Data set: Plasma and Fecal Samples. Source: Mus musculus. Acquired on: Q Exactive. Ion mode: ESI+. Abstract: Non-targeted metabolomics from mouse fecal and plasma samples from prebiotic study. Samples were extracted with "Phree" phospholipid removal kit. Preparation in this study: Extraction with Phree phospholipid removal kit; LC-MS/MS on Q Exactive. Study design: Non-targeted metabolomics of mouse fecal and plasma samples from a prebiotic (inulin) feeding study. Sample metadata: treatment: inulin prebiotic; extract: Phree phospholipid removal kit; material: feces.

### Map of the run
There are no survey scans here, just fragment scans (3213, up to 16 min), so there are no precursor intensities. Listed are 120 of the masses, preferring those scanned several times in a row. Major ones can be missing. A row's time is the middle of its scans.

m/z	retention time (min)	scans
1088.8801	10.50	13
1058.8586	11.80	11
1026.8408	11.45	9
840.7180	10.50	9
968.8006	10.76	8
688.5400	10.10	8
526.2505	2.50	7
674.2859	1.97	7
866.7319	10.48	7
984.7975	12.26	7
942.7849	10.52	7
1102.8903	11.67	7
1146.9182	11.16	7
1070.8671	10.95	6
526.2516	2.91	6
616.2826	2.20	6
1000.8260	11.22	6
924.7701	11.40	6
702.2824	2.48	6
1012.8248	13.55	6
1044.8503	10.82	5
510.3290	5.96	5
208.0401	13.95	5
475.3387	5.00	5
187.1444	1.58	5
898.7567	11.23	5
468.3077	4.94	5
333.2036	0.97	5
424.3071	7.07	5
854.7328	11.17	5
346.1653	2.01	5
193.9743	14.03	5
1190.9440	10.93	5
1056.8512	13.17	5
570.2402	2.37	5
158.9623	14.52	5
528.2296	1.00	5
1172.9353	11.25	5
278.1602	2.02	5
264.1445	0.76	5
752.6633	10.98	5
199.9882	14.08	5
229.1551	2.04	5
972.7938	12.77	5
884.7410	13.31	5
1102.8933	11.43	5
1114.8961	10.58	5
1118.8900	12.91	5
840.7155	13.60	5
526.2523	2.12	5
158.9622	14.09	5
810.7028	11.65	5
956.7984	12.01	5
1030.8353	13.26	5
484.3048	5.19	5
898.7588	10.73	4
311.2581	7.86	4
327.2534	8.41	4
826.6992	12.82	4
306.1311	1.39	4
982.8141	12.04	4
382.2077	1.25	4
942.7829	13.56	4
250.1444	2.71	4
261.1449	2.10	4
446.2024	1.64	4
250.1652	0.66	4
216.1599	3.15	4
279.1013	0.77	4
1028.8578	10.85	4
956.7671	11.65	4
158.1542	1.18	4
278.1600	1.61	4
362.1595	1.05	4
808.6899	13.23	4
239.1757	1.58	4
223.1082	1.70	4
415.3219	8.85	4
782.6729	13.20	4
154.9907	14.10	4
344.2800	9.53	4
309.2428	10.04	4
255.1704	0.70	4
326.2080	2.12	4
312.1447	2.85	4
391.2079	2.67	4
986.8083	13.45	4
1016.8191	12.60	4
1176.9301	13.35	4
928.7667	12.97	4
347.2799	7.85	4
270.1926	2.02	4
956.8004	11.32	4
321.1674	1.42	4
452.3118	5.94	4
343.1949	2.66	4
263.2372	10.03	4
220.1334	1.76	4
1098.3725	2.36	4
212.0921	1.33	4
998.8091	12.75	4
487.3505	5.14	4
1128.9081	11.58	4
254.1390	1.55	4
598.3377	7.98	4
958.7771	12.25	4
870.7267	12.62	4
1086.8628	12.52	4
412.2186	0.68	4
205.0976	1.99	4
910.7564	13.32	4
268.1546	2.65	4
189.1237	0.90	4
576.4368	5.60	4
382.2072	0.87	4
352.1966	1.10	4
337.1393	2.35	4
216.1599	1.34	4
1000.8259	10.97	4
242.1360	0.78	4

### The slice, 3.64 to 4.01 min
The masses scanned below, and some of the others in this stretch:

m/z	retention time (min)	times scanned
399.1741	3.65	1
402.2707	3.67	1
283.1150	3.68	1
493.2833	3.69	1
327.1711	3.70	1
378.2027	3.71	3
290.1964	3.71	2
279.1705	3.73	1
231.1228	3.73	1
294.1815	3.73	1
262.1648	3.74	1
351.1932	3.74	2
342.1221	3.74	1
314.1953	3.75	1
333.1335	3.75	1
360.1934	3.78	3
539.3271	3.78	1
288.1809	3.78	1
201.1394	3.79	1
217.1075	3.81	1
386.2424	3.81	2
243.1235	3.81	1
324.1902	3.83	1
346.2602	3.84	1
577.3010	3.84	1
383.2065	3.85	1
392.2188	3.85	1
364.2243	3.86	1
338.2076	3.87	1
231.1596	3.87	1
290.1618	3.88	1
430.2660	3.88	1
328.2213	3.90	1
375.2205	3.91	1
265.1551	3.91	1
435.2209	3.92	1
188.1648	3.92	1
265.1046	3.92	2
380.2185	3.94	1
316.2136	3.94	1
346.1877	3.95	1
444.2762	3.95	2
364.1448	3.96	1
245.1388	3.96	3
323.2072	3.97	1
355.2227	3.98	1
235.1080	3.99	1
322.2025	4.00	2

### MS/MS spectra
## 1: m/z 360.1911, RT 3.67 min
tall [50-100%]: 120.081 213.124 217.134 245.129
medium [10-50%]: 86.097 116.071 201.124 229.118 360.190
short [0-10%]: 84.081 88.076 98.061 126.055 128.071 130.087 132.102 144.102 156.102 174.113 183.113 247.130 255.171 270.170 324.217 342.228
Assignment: [M+H]+ of C19H25N3O4; probably Phe-Pro-Pro, NC(Cc1ccccc1)C(=O)N1CCCC1C(=O)N1CCCC1C(=O)O or a near isomer.
Peak formulas, by exact mass: 360.190 precursor; 255.171 C13H23N2O3+; 245.129 C14H17N2O2+; 229.118 C10H17N2O4+; 217.134 C13H17N2O+; 213.124 C10H17N2O3+; 201.124 C9H17N2O3+; 183.113 C9H15N2O2+; 174.113 C8H16NO3+; 132.102 C6H14NO2+; 130.087 C6H12NO2+; 120.081 C8H10N+; 116.071 C5H10NO2+; 98.061 C5H8NO+; 86.097 C5H12N+

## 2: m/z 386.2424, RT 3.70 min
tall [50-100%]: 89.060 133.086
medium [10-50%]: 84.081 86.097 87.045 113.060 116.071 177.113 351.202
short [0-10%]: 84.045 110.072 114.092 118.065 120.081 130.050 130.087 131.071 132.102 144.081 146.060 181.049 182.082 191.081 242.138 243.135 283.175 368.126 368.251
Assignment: Low-mass fragments fit 133.086 C6H13O3+, 131.071 C6H11O3+, 130.087 C6H12NO2+, 116.071 C5H10NO2+, 113.060 C6H9O2+, 89.060 C4H9O2+, 87.045 C4H7O2+, 86.097 C5H12N+, 84.081 C5H10N+, 84.045 C4H6NO+. No confident formula. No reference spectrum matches.

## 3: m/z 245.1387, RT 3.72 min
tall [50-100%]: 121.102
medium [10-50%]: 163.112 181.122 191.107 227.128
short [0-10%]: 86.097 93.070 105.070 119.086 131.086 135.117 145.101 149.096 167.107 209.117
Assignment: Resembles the [M+H]+ spectrum of Hydroxysebacic acid (O=C(O)CCCCCCC(O)CC(=O)O, m/z 219.1227); the precursor differs by +C2H2. Likely C12H20O5, observed as [M+H]+. Treat the relationship as a lead only.
Peak formulas, by exact mass: 227.128 C12H19O4+ (H2O lost); 209.117 C12H17O3+ (2 H2O lost); 191.107 C12H15O2+ (3 H2O lost); 181.122 C11H17O2+ (CH2O2 + H2O lost); 163.112 C11H15O+; 149.096 C10H13O+; 145.101 C11H13+; 135.117 C10H15+; 121.102 C9H13+; 119.086 C9H11+; 105.070 C8H9+; 93.070 C7H9+

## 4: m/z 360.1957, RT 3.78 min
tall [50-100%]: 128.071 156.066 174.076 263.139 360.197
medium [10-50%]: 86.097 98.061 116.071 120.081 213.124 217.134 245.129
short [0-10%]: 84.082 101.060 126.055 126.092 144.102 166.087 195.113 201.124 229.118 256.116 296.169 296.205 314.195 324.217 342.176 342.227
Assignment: Best ion formula, uncertain: C16H30N3O4S+. The call may need more than this one scan.
Peak formulas, by exact mass: 360.197 precursor; 263.139 C14H19N2O3+; 245.129 C14H17N2O2+; 229.118 C10H17N2O4+; 217.134 C13H17N2O+; 213.124 C10H17N2O3+; 201.124 C9H17N2O3+; 195.113 C10H15N2O2+; 174.076 C7H12NO4+; 166.087 C9H12NO2+; 156.066 C7H10NO3+; 144.102 C7H14NO2+; 128.071 C6H10NO2+; 126.092 C7H12NO+; 126.055 C6H8NO2+; 120.081 C8H10N+; 116.071 C5H10NO2+; 101.060 C5H9O2+; 98.061 C5H8NO+; 86.097 C5H12N+; 84.082 C5H10N+

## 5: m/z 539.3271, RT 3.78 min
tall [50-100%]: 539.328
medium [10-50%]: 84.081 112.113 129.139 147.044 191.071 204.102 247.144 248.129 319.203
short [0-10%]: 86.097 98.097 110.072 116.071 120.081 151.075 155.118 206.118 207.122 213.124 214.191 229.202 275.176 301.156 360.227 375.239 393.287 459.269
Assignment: Low-mass fragments fit 129.139 C7H17N2+, 120.081 C8H10N+, 116.071 C5H10NO2+, 112.113 C7H14N+, 98.097 C6H12N+, 86.097 C5H12N+, 84.081 C5H10N+. No confident formula. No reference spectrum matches.

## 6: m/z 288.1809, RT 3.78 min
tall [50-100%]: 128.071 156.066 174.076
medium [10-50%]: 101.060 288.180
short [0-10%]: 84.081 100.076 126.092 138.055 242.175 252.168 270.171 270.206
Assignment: Likely formula C14H25NO5 ([M+H]+, ion C14H26NO5+).
Peak formulas, by exact mass: 288.180 precursor; 174.076 C7H12NO4+; 156.066 C7H10NO3+; 128.071 C6H10NO2+; 101.060 C5H9O2+

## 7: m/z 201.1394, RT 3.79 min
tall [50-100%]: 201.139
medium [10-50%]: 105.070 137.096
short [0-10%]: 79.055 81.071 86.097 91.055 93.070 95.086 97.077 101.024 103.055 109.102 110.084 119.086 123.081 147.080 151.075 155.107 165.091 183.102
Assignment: Best ion formula, uncertain: C13H17N2+.
Peak formulas, by exact mass: 201.139 precursor; 119.086 C9H11+ (C4H6N2 lost); 109.102 C8H13+ (C5H4N2 lost); 105.070 C8H9+ (C5H8N2 lost); 97.077 C5H9N2+; 95.086 C7H11+; 93.070 C7H9+; 91.055 C7H7+

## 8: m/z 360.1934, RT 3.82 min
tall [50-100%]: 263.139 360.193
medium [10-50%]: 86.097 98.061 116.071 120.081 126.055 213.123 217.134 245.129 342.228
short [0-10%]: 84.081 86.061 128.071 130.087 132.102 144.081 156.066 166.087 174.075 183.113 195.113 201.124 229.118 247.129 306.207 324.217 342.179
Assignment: [M+H]+ of C19H25N3O4; probably Pro-Pro-Phe, O=C(O)C(Cc1ccccc1)NC(=O)C1CCCN1C(=O)C1CCCN1 or a near isomer.
Peak formulas, by exact mass: 360.193 precursor; 263.139 C14H19N2O3+ (C5H7NO lost); 245.129 C14H17N2O2+; 229.118 C10H17N2O4+; 217.134 C13H17N2O+; 213.123 C10H17N2O3+; 201.124 C9H17N2O3+; 195.113 C10H15N2O2+; 183.113 C9H15N2O2+; 166.087 C9H12NO2+; 156.066 C7H10NO3+; 132.102 C6H14NO2+; 130.087 C6H12NO2+; 128.071 C6H10NO2+; 126.055 C6H8NO2+; 120.081 C8H10N+; 116.071 C5H10NO2+; 98.061 C5H8NO+; 86.097 C5H12N+; 84.081 C5H10N+

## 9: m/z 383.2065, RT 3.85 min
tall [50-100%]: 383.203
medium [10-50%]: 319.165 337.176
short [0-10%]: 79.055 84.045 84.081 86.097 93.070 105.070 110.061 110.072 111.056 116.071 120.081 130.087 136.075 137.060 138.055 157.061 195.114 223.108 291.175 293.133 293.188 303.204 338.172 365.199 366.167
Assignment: Low-mass fragments fit 157.061 C6H9N2O3+, 130.087 C6H12NO2+, 120.081 C8H10N+, 116.071 C5H10NO2+, 111.056 C5H7N2O+, 110.061 C6H8NO+, 105.070 C8H9+, 86.097 C5H12N+, 84.081 C5H10N+, 84.045 C4H6NO+. No confident formula. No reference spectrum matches.

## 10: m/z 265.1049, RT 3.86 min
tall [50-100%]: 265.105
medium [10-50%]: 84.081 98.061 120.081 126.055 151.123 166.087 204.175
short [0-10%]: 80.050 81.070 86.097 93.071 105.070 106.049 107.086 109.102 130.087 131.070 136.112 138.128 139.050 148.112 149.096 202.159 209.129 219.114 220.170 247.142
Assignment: Low-mass fragments fit 149.096 C10H13O+, 130.087 C6H12NO2+, 126.055 C6H8NO2+, 120.081 C8H10N+, 109.102 C8H13+, 107.086 C8H11+, 105.070 C8H9+, 98.061 C5H8NO+, 93.071 C7H9+, 86.097 C5H12N+, 84.081 C5H10N+, 81.070 C6H9+, 80.050 C5H6N+. No confident formula. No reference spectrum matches.

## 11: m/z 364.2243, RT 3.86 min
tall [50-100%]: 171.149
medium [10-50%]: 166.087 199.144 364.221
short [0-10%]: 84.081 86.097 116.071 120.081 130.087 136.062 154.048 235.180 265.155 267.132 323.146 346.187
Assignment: [M+H]+ of C19H29N3O4; probably Val-Val-Phe, CC(C)C(N)C(=O)NC(C(=O)NC(Cc1ccccc1)C(=O)O)C(C)C or a near isomer.
Peak formulas, by exact mass: 364.221 precursor; 265.155 C14H21N2O3+ (C5H9NO lost); 235.180 C14H23N2O+; 199.144 C10H19N2O2+; 171.149 C9H19N2O+; 166.087 C9H12NO2+; 120.081 C8H10N+; 116.071 C5H10NO2+; 84.081 C5H10N+

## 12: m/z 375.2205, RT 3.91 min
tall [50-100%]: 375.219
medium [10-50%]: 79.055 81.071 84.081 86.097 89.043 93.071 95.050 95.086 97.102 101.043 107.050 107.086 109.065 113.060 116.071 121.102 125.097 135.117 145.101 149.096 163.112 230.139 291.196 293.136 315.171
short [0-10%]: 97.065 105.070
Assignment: Low-mass fragments fit 145.101 C11H13+, 135.117 C10H15+, 125.097 C8H13O+, 121.102 C9H13+, 116.071 C5H10NO2+, 113.060 C6H9O2+, 109.065 C7H9O+, 107.086 C8H11+, 107.050 C7H7O+, 105.070 C8H9+, 97.102 C7H13+, 97.065 C6H9O+, 95.086 C7H11+, 95.050 C6H7O+, 93.071 C7H9+, 86.097 C5H12N+, 84.081 C5H10N+, 81.071 C6H9+, 79.055 C6H7+. No confident formula. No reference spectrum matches.

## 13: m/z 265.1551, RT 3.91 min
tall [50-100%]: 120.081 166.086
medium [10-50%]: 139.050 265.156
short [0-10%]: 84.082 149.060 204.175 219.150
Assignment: Tentatively 2-(5-aminopentanoylamino)-3-phenylpropanoic acid, NCCCCC(=O)NC(Cc1ccccc1)C(=O)O or a related isomer (C14H20N2O3, [M+H]+).
Peak formulas, by exact mass: 265.156 precursor; 219.150 C13H19N2O+ (CH2O2 lost); 166.086 C9H12NO2+ (C5H9NO lost); 139.050 C6H7N2O2+; 120.081 C8H10N+
Candidates for C14H20N2O3 [M+H]+, with the chance of each: 2-(5-aminopentanoylamino)-3-phenylpropanoic acid, NCCCCC(=O)NC(Cc1ccccc1)C(=O)O 0.16; 2-(4-aminopentanoylamino)-3-phenylpropanoic acid, CC(N)CCC(=O)NC(Cc1ccccc1)C(=O)O 0.11; 2-[(4-amino-2-methylbutanoyl)amino]-3-phenylpropanoic acid, CC(CCN)C(=O)NC(Cc1ccccc1)C(=O)O 0.04; something else 0.69

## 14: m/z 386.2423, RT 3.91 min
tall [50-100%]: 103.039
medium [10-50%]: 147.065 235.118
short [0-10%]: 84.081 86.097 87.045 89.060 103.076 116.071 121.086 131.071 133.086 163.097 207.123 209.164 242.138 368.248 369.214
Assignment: Low-mass fragments fit 133.086 C6H13O3+, 131.071 C6H11O3+, 116.071 C5H10NO2+, 103.039 C4H7O3+, 89.060 C4H9O2+, 87.045 C4H7O2+, 86.097 C5H12N+. No confident formula. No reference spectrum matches.

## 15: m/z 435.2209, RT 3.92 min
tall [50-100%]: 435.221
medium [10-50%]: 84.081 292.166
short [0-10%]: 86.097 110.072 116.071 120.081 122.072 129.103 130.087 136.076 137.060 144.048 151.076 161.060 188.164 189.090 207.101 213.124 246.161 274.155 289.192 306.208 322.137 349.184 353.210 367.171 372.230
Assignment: Low-mass fragments fit 130.087 C6H12NO2+, 129.103 C6H13N2O+, 122.072 C6H8N3+, 120.081 C8H10N+, 116.071 C5H10NO2+, 86.097 C5H12N+, 84.081 C5H10N+. No confident formula. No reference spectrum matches.

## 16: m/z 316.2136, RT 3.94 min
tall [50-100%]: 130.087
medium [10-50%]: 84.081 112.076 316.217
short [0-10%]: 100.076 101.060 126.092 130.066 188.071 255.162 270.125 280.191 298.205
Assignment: Likely formula C16H29NO5 ([M+H]+, ion C16H30NO5+).
Peak formulas, by exact mass: 130.087 C6H12NO2+; 112.076 C6H10NO+; 101.060 C5H9O2+; 84.081 C5H10N+

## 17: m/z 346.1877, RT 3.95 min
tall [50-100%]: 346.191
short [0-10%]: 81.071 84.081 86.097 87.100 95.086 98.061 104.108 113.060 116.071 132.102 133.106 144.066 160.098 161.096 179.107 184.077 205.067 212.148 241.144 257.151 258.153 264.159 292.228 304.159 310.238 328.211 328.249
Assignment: Low-mass fragments fit 160.098 C7H14NO3+, 144.066 C6H10NO3+, 132.102 C6H14NO2+, 116.071 C5H10NO2+, 113.060 C6H9O2+, 104.108 C5H14NO+, 98.061 C5H8NO+, 95.086 C7H11+, 86.097 C5H12N+, 84.081 C5H10N+, 81.071 C6H9+. No confident formula. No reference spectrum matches.

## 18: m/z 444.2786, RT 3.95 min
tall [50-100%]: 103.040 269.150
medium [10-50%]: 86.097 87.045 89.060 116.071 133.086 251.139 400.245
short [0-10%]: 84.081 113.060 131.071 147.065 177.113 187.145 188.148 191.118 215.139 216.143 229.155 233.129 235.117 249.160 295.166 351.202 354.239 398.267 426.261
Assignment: Low-mass fragments fit 133.086 C6H13O3+, 116.071 C5H10NO2+, 103.040 C4H7O3+, 89.060 C4H9O2+, 87.045 C4H7O2+, 86.097 C5H12N+, 84.081 C5H10N+. No confident formula. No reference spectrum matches.

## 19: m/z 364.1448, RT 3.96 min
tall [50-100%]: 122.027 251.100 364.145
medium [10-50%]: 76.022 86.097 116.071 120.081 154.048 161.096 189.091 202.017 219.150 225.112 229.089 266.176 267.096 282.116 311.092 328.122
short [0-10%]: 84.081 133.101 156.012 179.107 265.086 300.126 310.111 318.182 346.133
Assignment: Best ion formula, uncertain: C15H26NO7S+. A better scan would help confirm this.
Peak formulas, by exact mass: 364.145 precursor; 346.133 C15H24NO6S+ (H2O lost); 328.122 C15H22NO5S+ (2 H2O lost); 310.111 C15H20NO4S+ (3 H2O lost); 300.126 C14H22NO4S+ (CH2O2 + H2O lost); 282.116 C14H20NO3S+; 266.176 C15H24NO3+ (H2O4S lost); 229.089 C11H17O3S+; 225.112 C12H17O4+; 202.017 C7H8NO4S+; 189.091 C12H13O2+; 179.107 C11H15O2+; 161.096 C11H13O+; 156.012 C6H6NO2S+; 133.101 C10H13+; 122.027 C3H8NO2S+; 120.081 C8H10N+; 116.071 C5H10NO2+; 86.097 C5H12N+; 84.081 C5H10N+; 76.022 C2H6NS+

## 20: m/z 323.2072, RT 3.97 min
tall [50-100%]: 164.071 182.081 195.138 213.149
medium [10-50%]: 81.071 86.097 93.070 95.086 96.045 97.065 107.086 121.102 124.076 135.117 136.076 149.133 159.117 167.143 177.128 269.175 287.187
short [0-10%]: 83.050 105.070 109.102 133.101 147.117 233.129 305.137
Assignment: Neutral losses: 2 H2O to 287.187, 3 H2O to 269.175. Low-mass fragments fit 124.076 C7H10NO+, 121.102 C9H13+, 109.102 C8H13+, 107.086 C8H11+, 105.070 C8H9+, 97.065 C6H9O+, 96.045 C5H6NO+, 95.086 C7H11+, 93.070 C7H9+, 86.097 C5H12N+, 83.050 C5H7O+, 81.071 C6H9+. Candidate ion formulas, none certain: C16H27N4O3+ 0.11. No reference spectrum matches.

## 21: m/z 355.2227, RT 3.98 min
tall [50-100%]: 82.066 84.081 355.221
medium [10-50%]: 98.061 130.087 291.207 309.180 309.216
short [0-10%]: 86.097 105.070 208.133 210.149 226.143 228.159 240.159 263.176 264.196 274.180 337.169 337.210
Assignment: Neutral losses: CH2O2 + H2O to 291.207. Low-mass fragments fit 130.087 C6H12NO2+, 98.061 C5H8NO+, 84.081 C5H10N+, 82.066 C5H8N+. No confident formula. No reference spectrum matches.

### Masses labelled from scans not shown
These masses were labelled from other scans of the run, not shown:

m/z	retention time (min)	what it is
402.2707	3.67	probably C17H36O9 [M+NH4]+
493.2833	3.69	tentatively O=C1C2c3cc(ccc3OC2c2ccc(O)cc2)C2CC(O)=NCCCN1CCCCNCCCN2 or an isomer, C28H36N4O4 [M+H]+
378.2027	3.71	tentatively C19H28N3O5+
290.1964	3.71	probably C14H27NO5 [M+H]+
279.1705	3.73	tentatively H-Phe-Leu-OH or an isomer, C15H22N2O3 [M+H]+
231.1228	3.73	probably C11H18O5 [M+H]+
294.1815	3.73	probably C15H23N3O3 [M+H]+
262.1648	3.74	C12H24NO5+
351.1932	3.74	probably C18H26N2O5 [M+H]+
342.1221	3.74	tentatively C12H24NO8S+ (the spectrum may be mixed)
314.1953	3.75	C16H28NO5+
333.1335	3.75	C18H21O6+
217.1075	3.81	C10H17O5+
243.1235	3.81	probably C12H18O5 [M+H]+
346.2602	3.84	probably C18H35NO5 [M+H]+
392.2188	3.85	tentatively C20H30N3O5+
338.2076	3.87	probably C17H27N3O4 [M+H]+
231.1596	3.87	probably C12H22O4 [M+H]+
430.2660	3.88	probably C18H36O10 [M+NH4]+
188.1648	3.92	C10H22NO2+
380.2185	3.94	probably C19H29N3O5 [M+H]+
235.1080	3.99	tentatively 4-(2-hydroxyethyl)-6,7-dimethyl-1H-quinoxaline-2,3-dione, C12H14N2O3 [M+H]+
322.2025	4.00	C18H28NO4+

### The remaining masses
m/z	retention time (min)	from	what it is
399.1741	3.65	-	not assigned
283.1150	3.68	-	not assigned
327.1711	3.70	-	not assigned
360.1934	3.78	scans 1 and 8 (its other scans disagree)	likely Phe-Pro-Pro or an isomer, C19H25N3O4 [M+H]+
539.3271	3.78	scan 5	not assigned
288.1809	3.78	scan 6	probably C14H25NO5 [M+H]+
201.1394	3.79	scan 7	tentatively C13H17N2+
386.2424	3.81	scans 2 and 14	not assigned
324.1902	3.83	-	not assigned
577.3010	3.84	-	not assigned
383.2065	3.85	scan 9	not assigned
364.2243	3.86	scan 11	likely Val-Val-Phe or an isomer, C19H29N3O4 [M+H]+
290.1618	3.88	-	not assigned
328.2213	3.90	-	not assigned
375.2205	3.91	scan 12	not assigned
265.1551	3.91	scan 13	tentatively 2-(5-aminopentanoylamino)-3-phenylpropanoic acid or an isomer, C14H20N2O3 [M+H]+
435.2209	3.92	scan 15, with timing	probably [M+Na]+ of the molecule that gives 430.2660 (C18H36O10)
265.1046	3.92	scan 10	not assigned
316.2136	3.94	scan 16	probably C16H29NO5 [M+H]+
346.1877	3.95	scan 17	not assigned
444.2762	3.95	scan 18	not assigned
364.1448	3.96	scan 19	tentatively C15H26NO7S+
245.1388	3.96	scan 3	probably C12H20O5 [M+H]+
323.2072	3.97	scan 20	not assigned
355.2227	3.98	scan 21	not assigned

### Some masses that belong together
- At 3.88 min, 2 masses probably come from one molecule, C18H36O10: 430.2660 [M+NH4]+ and 435.2209 [M+Na]+.